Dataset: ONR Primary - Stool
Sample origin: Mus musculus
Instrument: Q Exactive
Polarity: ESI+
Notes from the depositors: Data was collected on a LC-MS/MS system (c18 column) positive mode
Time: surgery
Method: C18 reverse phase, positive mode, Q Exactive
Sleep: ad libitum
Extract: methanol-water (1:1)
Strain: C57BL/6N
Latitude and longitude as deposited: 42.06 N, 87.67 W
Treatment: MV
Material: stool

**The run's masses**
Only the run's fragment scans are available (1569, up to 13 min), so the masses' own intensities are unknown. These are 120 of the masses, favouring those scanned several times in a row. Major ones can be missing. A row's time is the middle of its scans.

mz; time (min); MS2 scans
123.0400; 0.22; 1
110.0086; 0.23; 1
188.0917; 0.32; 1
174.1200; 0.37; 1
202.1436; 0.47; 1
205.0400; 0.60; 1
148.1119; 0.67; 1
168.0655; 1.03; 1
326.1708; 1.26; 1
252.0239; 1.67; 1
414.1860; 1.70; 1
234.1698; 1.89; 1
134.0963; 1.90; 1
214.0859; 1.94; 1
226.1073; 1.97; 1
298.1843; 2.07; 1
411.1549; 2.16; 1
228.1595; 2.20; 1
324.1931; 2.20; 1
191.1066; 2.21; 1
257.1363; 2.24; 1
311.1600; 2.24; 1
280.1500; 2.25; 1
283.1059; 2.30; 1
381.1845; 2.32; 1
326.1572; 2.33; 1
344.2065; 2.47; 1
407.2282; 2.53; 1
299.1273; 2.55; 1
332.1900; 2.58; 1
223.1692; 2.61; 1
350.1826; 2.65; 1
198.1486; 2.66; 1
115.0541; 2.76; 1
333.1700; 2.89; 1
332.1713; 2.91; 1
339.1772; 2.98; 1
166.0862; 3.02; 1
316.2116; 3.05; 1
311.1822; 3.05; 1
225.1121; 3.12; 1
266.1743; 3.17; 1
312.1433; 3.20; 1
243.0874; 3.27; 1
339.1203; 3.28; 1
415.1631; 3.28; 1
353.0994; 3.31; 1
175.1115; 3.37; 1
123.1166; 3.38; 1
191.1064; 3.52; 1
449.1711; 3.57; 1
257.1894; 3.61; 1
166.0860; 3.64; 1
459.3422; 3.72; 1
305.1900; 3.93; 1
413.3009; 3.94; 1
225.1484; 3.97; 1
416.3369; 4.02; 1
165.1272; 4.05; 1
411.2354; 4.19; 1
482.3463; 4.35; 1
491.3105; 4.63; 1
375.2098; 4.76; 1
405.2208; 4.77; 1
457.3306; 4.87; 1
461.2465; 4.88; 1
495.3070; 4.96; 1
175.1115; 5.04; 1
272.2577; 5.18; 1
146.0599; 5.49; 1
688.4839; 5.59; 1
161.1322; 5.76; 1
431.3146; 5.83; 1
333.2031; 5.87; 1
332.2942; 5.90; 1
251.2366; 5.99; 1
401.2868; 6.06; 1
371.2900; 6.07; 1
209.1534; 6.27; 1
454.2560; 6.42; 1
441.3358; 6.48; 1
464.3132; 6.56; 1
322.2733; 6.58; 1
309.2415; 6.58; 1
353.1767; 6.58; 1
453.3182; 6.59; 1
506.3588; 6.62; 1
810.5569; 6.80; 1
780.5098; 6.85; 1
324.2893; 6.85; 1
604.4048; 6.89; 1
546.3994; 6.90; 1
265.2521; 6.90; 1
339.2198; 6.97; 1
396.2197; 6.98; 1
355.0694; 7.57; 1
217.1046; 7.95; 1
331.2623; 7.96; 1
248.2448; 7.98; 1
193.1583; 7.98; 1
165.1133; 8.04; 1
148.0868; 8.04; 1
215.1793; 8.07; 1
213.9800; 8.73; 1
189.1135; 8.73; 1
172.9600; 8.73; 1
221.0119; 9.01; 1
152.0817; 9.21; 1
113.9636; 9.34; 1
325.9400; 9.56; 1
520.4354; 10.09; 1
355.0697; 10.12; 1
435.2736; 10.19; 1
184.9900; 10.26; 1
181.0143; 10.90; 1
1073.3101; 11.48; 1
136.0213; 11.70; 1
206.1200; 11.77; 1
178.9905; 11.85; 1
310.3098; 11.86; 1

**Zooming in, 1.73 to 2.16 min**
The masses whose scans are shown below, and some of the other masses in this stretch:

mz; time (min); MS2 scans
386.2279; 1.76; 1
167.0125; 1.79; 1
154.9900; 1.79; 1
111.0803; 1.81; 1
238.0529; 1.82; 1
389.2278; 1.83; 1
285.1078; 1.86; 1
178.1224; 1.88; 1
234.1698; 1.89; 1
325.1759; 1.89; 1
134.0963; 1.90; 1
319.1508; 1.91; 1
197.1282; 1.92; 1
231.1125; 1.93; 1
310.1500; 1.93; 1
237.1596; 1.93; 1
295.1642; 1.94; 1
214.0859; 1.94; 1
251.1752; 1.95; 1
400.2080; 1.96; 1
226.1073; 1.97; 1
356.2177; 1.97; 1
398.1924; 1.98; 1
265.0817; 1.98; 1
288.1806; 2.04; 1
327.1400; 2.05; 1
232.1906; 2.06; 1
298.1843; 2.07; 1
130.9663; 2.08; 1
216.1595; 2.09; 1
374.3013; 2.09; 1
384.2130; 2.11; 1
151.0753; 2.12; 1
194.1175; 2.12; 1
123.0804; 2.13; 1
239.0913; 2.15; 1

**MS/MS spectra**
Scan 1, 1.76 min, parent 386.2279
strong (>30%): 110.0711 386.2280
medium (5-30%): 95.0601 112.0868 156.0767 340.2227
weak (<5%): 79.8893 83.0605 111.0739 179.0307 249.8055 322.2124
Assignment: Tentative composition C18H32N3O6+. Confidence 0.89. Class: Carboxylic acids and derivatives.
Fragment ions:
- m/z 83.0605 C4H7N2+
- m/z 95.0601 C5H7N2+
- m/z 110.0711 C5H8N3+
- m/z 112.0868 C5H10N3+
- m/z 156.0767 C6H10N3O2+
- m/z 340.2227 C17H30N3O4+
- m/z 386.2280 C18H32N3O6+ (precursor)

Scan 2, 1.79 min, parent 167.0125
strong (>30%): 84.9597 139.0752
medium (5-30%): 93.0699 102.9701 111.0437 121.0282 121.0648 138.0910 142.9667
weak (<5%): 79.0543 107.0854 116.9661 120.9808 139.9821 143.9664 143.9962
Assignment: Reads as calcium adduct ion (CaC5H7N2O2+). Confidence 0.71.

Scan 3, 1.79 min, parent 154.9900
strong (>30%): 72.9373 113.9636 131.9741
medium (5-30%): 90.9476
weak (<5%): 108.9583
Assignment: Likely inorganic or metal-containing ion. Confidence 0.80.

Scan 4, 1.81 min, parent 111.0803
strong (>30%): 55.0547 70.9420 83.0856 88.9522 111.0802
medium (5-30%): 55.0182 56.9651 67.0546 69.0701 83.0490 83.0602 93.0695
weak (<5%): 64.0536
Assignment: The ion is C7H11O+. Confidence 1.00.
Fragment ions:
- m/z 55.0182 C3H3O+
- m/z 55.0547 C4H7+
- m/z 67.0546 C5H7+
- m/z 69.0701 C5H9+
- m/z 83.0490 C5H7O+
- m/z 83.0856 C6H11+
- m/z 93.0695 C7H9+
- m/z 111.0802 C7H11O+ (precursor)

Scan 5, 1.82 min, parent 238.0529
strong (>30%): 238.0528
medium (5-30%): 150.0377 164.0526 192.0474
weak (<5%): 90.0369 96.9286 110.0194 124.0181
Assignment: Ion C11H12NO3S+, likely [M+H]+ of C11H11NO3S; structure open. Confidence 0.76.
Fragment ions:
- m/z 90.0369 C3H8NS+
- m/z 150.0377 C8H8NS+
- m/z 164.0526 C9H10NS+
- m/z 192.0474 C10H10NOS+
- m/z 238.0528 C11H12NO3S+ (precursor)

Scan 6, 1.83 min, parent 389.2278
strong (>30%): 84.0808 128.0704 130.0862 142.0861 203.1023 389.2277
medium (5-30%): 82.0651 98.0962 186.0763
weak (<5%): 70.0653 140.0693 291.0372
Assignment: Ion C18H33N2O7+, likely [M+H]+ of C18H32N2O7; structure open. Confidence 0.94.
Fragment ions:
- m/z 82.0651 C5H8N+
- m/z 84.0808 C5H10N+
- m/z 98.0962 C6H12N+
- m/z 128.0704 C6H10NO2+
- m/z 130.0862 C6H12NO2+
- m/z 142.0861 C7H12NO2+
- m/z 186.0763 C8H12NO4+
- m/z 203.1023 C8H15N2O4+
- m/z 389.2277 C18H33N2O7+ (precursor)

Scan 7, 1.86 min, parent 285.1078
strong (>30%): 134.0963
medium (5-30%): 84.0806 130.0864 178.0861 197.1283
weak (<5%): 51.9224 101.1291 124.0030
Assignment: Formula candidates: C12H17N2O6+ 0.88. The first would be C12H16N2O6 as [M+H]+. Assuming C12H17N2O6+: assigned product ions: 197.1283 C10H17N2O2+, 178.0861 C10H12NO2+, 134.0963 C9H12N+, 130.0864 C6H12NO2+, 84.0806 C5H10N+.

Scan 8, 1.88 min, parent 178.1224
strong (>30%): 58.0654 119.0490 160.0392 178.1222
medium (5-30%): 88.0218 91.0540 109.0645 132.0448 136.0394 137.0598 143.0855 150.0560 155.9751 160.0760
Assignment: The ion is C11H16NO+. Confidence 1.00.
Possible structures for C11H16NO [M]+ (probability):
- trimethyl(phenacyl)azanium, C[N+](C)(C)CC(=O)c1ccccc1: 0.52
- none of these: 0.48
Fragment ions:
- m/z 58.0654 C3H8N+
- m/z 91.0540 C7H7+
- m/z 109.0645 C7H9O+
- m/z 119.0490 C8H7O+
- m/z 143.0855 C11H11+
- m/z 178.1222 C11H16NO+ (precursor)

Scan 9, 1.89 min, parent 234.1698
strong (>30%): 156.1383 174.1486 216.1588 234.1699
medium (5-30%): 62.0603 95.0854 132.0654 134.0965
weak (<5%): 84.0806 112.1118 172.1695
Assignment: Ion C11H24NO4+, likely [M+H]+ of C11H23NO4; structure open. Confidence 0.99.
Possible structures for C11H23NO4 [M+H]+ (probability):
- CCCCCC(O)C(CC(=O)O)NCCO (in silico): 0.10
- none of these: 0.90
Fragment ions:
- m/z 62.0603 C2H8NO+
- m/z 84.0806 C5H10N+
- m/z 95.0854 C7H11+
- m/z 132.0654 C5H10NO3+
- m/z 134.0965 C9H12N+
- m/z 156.1383 C9H18NO+
- m/z 172.1695 C10H22NO+
- m/z 174.1486 C9H20NO2+
- m/z 216.1588 C11H22NO3+
- m/z 234.1699 C11H24NO4+ (precursor)

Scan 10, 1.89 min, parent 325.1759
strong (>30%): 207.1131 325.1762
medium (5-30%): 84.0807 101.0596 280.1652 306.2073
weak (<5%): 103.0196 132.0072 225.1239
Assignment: Tentative composition C16H25N2O5+. A better scan would help confirm this. Confidence 0.68.
Fragment ions:
- m/z 84.0807 C5H10N+
- m/z 101.0596 C5H9O2+
- m/z 207.1131 C11H15N2O2+
- m/z 225.1239 C11H17N2O3+
- m/z 325.1762 C16H25N2O5+ (precursor)

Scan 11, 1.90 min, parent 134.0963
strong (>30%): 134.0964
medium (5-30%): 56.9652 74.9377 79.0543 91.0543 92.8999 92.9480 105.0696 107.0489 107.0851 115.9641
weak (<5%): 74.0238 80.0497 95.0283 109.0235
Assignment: The ion is C9H12N+. Possibly formed in the source.

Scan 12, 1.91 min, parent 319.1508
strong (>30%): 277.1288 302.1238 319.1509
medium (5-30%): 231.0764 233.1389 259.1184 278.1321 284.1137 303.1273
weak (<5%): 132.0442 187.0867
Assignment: Tentative composition C14H19N6O3+. Confidence 0.77.
Fragment ions:
- m/z 231.0764 C12H11N2O3+
- m/z 233.1389 C12H17N4O+
- m/z 259.1184 C13H15N4O2+
- m/z 277.1288 C13H17N4O3+
- m/z 284.1137 C14H14N5O2+
- m/z 302.1238 C14H16N5O3+
- m/z 319.1509 C14H19N6O3+ (precursor)

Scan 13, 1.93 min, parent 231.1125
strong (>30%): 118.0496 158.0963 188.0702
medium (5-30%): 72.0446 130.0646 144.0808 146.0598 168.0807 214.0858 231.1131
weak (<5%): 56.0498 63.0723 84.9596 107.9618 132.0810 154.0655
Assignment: Likely Tetrahydroharman-3-carboxylic acid, CC1NC(C(=O)O)Cc2c1[nH]c1ccccc21 (C13H14N2O2, [M+H]+). Confidence 0.86. Class: Harmala alkaloids.
Possible structures for C13H14N2O2 [M+H]+ (probability):
- Tetrahydroharman-3-carboxylic acid, CC1NC(C(=O)O)Cc2c1[nH]c1ccccc21: 0.86
- none of these: 0.14
Fragment ions:
- m/z 72.0446 C3H6NO+
- m/z 130.0646 C9H8N+ indolylmethyl (quinolinium)
- m/z 144.0808 C10H10N+
- m/z 146.0598 C9H8NO+
- m/z 154.0655 C11H8N+
- m/z 158.0963 C11H12N+
- m/z 168.0807 C12H10N+
- m/z 188.0702 C11H10NO2+
- m/z 214.0858 C13H12NO2+
- m/z 231.1131 C13H15N2O2+ (precursor)

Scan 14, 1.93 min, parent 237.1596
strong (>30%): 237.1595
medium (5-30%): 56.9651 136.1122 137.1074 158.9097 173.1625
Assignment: Tentative composition C13H21N2O2+. Confidence 0.88.
Fragment ions:
- m/z 136.1122 C9H14N+
- m/z 137.1074 C8H13N2+
- m/z 237.1595 C13H21N2O2+ (precursor)

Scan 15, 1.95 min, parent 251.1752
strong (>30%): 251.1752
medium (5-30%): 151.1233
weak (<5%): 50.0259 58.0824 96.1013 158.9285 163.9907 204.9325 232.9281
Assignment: Tentative composition C14H23N2O2+.

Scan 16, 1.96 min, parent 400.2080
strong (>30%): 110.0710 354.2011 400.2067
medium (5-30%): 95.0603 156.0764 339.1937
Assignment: Ion C18H30N3O7+, likely [M+H]+ of C18H29N3O7; structure open. A better scan would help confirm this. Confidence 0.73.
Possible structures for C18H29N3O7 [M+H]+ (probability):
- O=C(CCCCCCCC(=O)OCC(O)CO)NC(Cc1cnc[nH]1)C(=O)O (in silico): 0.09
- CCC(CO)(CO)COC(=O)CCCCC(=O)NC(Cc1cnc[nH]1)C(=O)O (in silico): 0.03
- none of these: 0.88
Fragment ions:
- m/z 95.0603 C5H7N2+
- m/z 110.0710 C5H8N3+
- m/z 156.0764 C6H10N3O2+
- m/z 354.2011 C17H28N3O5+
- m/z 400.2067 C18H30N3O7+ (precursor)

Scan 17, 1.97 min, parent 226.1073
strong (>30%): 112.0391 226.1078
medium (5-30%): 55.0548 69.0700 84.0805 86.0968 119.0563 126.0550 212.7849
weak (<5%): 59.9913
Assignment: Tentative composition C11H16NO4+. Confidence 0.79.
Fragment ions:
- m/z 55.0548 C4H7+
- m/z 69.0700 C5H9+
- m/z 84.0805 C5H10N+
- m/z 86.0968 C5H12N+
- m/z 112.0391 C5H6NO2+
- m/z 126.0550 C6H8NO2+
- m/z 226.1078 C11H16NO4+ (precursor)

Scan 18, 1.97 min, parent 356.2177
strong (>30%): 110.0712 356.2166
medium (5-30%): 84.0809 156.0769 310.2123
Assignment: The ion is C17H30N3O5+. A better scan would help confirm this. Confidence 0.91.
Fragment ions:
- m/z 84.0809 C5H10N+
- m/z 110.0712 C5H8N3+
- m/z 156.0769 C6H10N3O2+
- m/z 310.2123 C16H28N3O3+
- m/z 356.2166 C17H30N3O5+ (precursor)

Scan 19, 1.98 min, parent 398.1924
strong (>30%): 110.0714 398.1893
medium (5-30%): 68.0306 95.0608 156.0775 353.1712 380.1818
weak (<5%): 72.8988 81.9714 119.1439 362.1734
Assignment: Formula candidates: C19H24N7O3+ 0.31; C18H28N3O7+ 0.14. Losses from the precursor: H2O to 380.1818, CH3NO to 353.1712. Small ions: 95.0608 C5H7N2+.

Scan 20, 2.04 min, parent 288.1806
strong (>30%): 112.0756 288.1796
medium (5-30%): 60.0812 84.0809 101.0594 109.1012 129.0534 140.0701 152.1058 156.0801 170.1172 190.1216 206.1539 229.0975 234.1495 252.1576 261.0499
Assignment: Ion C14H26NO5+, likely [M+H]+ of C14H25NO5; structure open. A better scan would help confirm this. Confidence 0.81.
Fragment ions:
- m/z 60.0812 C3H10N+
- m/z 84.0809 C5H10N+
- m/z 101.0594 C5H9O2+
- m/z 109.1012 C8H13+
- m/z 112.0756 C6H10NO+
- m/z 140.0701 C7H10NO2+
- m/z 156.0801 C11H10N+
- m/z 170.1172 C9H16NO2+
- m/z 190.1216 C12H16NO+
- m/z 206.1539 C13H20NO+
- m/z 234.1495 C14H20NO2+
- m/z 288.1796 C14H26NO5+ (precursor)

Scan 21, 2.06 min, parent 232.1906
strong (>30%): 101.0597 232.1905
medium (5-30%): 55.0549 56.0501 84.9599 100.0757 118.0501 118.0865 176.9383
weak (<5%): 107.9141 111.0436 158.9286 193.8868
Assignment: Tentative composition C12H26NO3+. Confidence 0.58.
Fragment ions:
- m/z 55.0549 C4H7+
- m/z 56.0501 C3H6N+
- m/z 100.0757 C5H10NO+
- m/z 101.0597 C5H9O2+
- m/z 111.0436 C6H7O2+
- m/z 118.0501 C4H8NO3+
- m/z 118.0865 C5H12NO2+
- m/z 232.1905 C12H26NO3+ (precursor)

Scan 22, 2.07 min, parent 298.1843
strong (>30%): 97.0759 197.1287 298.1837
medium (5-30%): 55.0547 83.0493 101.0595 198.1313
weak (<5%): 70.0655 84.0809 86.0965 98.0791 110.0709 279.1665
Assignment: Small ions: 101.0595 C5H9O2+, 97.0759 C5H9N2+, 86.0965 C5H12N+, 84.0809 C5H10N+, 83.0493 C5H7O+, 70.0655 C4H8N+, 55.0547 C4H7+.

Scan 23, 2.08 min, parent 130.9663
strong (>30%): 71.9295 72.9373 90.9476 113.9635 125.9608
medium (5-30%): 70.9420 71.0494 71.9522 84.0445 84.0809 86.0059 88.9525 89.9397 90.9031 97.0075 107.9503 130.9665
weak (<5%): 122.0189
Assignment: Likely inorganic or metal-containing ion. Confidence 0.80.

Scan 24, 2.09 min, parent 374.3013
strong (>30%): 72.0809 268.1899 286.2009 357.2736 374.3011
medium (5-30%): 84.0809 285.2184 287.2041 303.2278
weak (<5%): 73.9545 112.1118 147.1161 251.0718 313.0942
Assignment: Ion C19H40N3O4+, likely [M+H]+ of C19H39N3O4; structure open. Confidence 0.80.
Possible structures for C19H39N3O4 [M+H]+ (probability):
- NCCCCNCCCNC(=O)CCCCCCCC(=O)OCCCO (in silico): 0.09
- NCCCCNCCCNC(=O)CC(O)CCCCCCCCC(=O)O (in silico): 0.04
- none of these: 0.87
Fragment ions:
- m/z 72.0809 C4H10N+
- m/z 84.0809 C5H10N+
- m/z 147.1161 C11H15+
- m/z 285.2184 C15H29N2O3+
- m/z 286.2009 C15H28NO4+
- m/z 303.2278 C15H31N2O4+
- m/z 357.2736 C19H37N2O4+
- m/z 374.3011 C19H40N3O4+ (precursor)

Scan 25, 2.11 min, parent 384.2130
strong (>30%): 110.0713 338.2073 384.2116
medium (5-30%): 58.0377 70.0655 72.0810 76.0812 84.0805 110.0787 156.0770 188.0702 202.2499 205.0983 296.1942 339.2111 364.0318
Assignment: Ion C18H30N3O6+, likely [M+H]+ of C18H29N3O6; structure open. A better scan would help confirm this. Confidence 0.71.
Possible structures for C18H29N3O6 [M+H]+ (probability):
- O=C(O)CCCCCCCCCC(O)C(=O)NC(Cc1cnc[nH]1)C(=O)O (in silico): 0.10
- none of these: 0.90
Fragment ions:
- m/z 70.0655 C4H8N+
- m/z 72.0810 C4H10N+
- m/z 84.0805 C5H10N+
- m/z 110.0713 C5H8N3+
- m/z 156.0770 C6H10N3O2+
- m/z 188.0702 C11H10NO2+
- m/z 338.2073 C17H28N3O4+
- m/z 384.2116 C18H30N3O6+ (precursor)

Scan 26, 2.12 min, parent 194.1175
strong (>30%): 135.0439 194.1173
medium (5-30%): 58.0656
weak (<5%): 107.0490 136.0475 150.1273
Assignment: Tentatively (4-carboxyphenyl)methyl-trimethylazanium, C[N+](C)(C)Cc1ccc(C(=O)O)cc1 or a related isomer (C11H16NO2, [M]+). Confidence 0.52.
Possible structures for C11H16NO2 [M]+ (probability):
- (4-carboxyphenyl)methyl-trimethylazanium, C[N+](C)(C)Cc1ccc(C(=O)O)cc1: 0.50
- (3-carboxyphenyl)methyl-trimethylazanium, C[N+](C)(C)Cc1cccc(C(=O)O)c1: 0.06
- none of these: 0.44
Fragment ions:
- m/z 58.0656 C3H8N+
- m/z 135.0439 C8H7O2+
- m/z 150.1273 C10H16N+
- m/z 194.1173 C11H16NO2+ (precursor)

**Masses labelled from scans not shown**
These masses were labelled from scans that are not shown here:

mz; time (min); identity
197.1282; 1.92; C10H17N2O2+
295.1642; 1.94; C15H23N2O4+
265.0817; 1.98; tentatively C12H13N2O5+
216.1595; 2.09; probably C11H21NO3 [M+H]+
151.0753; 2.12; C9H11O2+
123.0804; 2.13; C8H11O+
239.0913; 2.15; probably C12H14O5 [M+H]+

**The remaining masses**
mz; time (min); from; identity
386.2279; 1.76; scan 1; tentatively C18H32N3O6+
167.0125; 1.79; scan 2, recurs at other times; probably a calcium adduct ion (perhaps background, or a peak's tail)
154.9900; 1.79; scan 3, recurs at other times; probably an inorganic or metal-containing ion (perhaps background, or a peak's tail)
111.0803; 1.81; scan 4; C7H11O+
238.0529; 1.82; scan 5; probably C11H11NO3S [M+H]+
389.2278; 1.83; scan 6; probably C18H32N2O7 [M+H]+
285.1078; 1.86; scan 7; unknown
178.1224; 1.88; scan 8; C11H16NO+
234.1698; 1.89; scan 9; probably C11H23NO4 [M+H]+
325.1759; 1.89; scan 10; tentatively C16H25N2O5+
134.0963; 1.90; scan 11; probably C9H12N+
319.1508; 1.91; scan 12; tentatively C14H19N6O3+
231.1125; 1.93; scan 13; likely Tetrahydroharman-3-carboxylic acid, C13H14N2O2 [M+H]+
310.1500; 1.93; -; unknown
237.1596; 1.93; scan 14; tentatively C13H21N2O2+
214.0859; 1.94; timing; probably [M+H-NH3]+ of the molecule that gives 231.1125 (likely Tetrahydroharman-3-carboxylic acid)
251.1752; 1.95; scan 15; tentatively C14H23N2O2+
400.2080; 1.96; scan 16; probably C18H29N3O7 [M+H]+
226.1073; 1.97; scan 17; tentatively C11H16NO4+
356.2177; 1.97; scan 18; probably C17H30N3O5+
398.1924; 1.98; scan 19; unknown
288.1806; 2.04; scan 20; probably C14H25NO5 [M+H]+
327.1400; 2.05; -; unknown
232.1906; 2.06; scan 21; tentatively C12H26NO3+
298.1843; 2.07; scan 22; unknown
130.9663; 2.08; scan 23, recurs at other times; probably an inorganic or metal-containing ion (perhaps background, or a peak's tail)
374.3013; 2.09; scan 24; probably C19H39N3O4 [M+H]+
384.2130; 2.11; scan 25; probably C18H29N3O6 [M+H]+
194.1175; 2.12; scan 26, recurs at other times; tentatively (4-carboxyphenyl)methyl-trimethylazanium or an isomer, C11H16NO2 [M]+, usually a lab contaminant (perhaps background, or a peak's tail)

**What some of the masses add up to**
- At 1.93 min, 2 masses probably come from one molecule, likely Tetrahydroharman-3-carboxylic acid (C13H14N2O2): 231.1125 [M+H]+ and 214.0859 [M+H-NH3]+.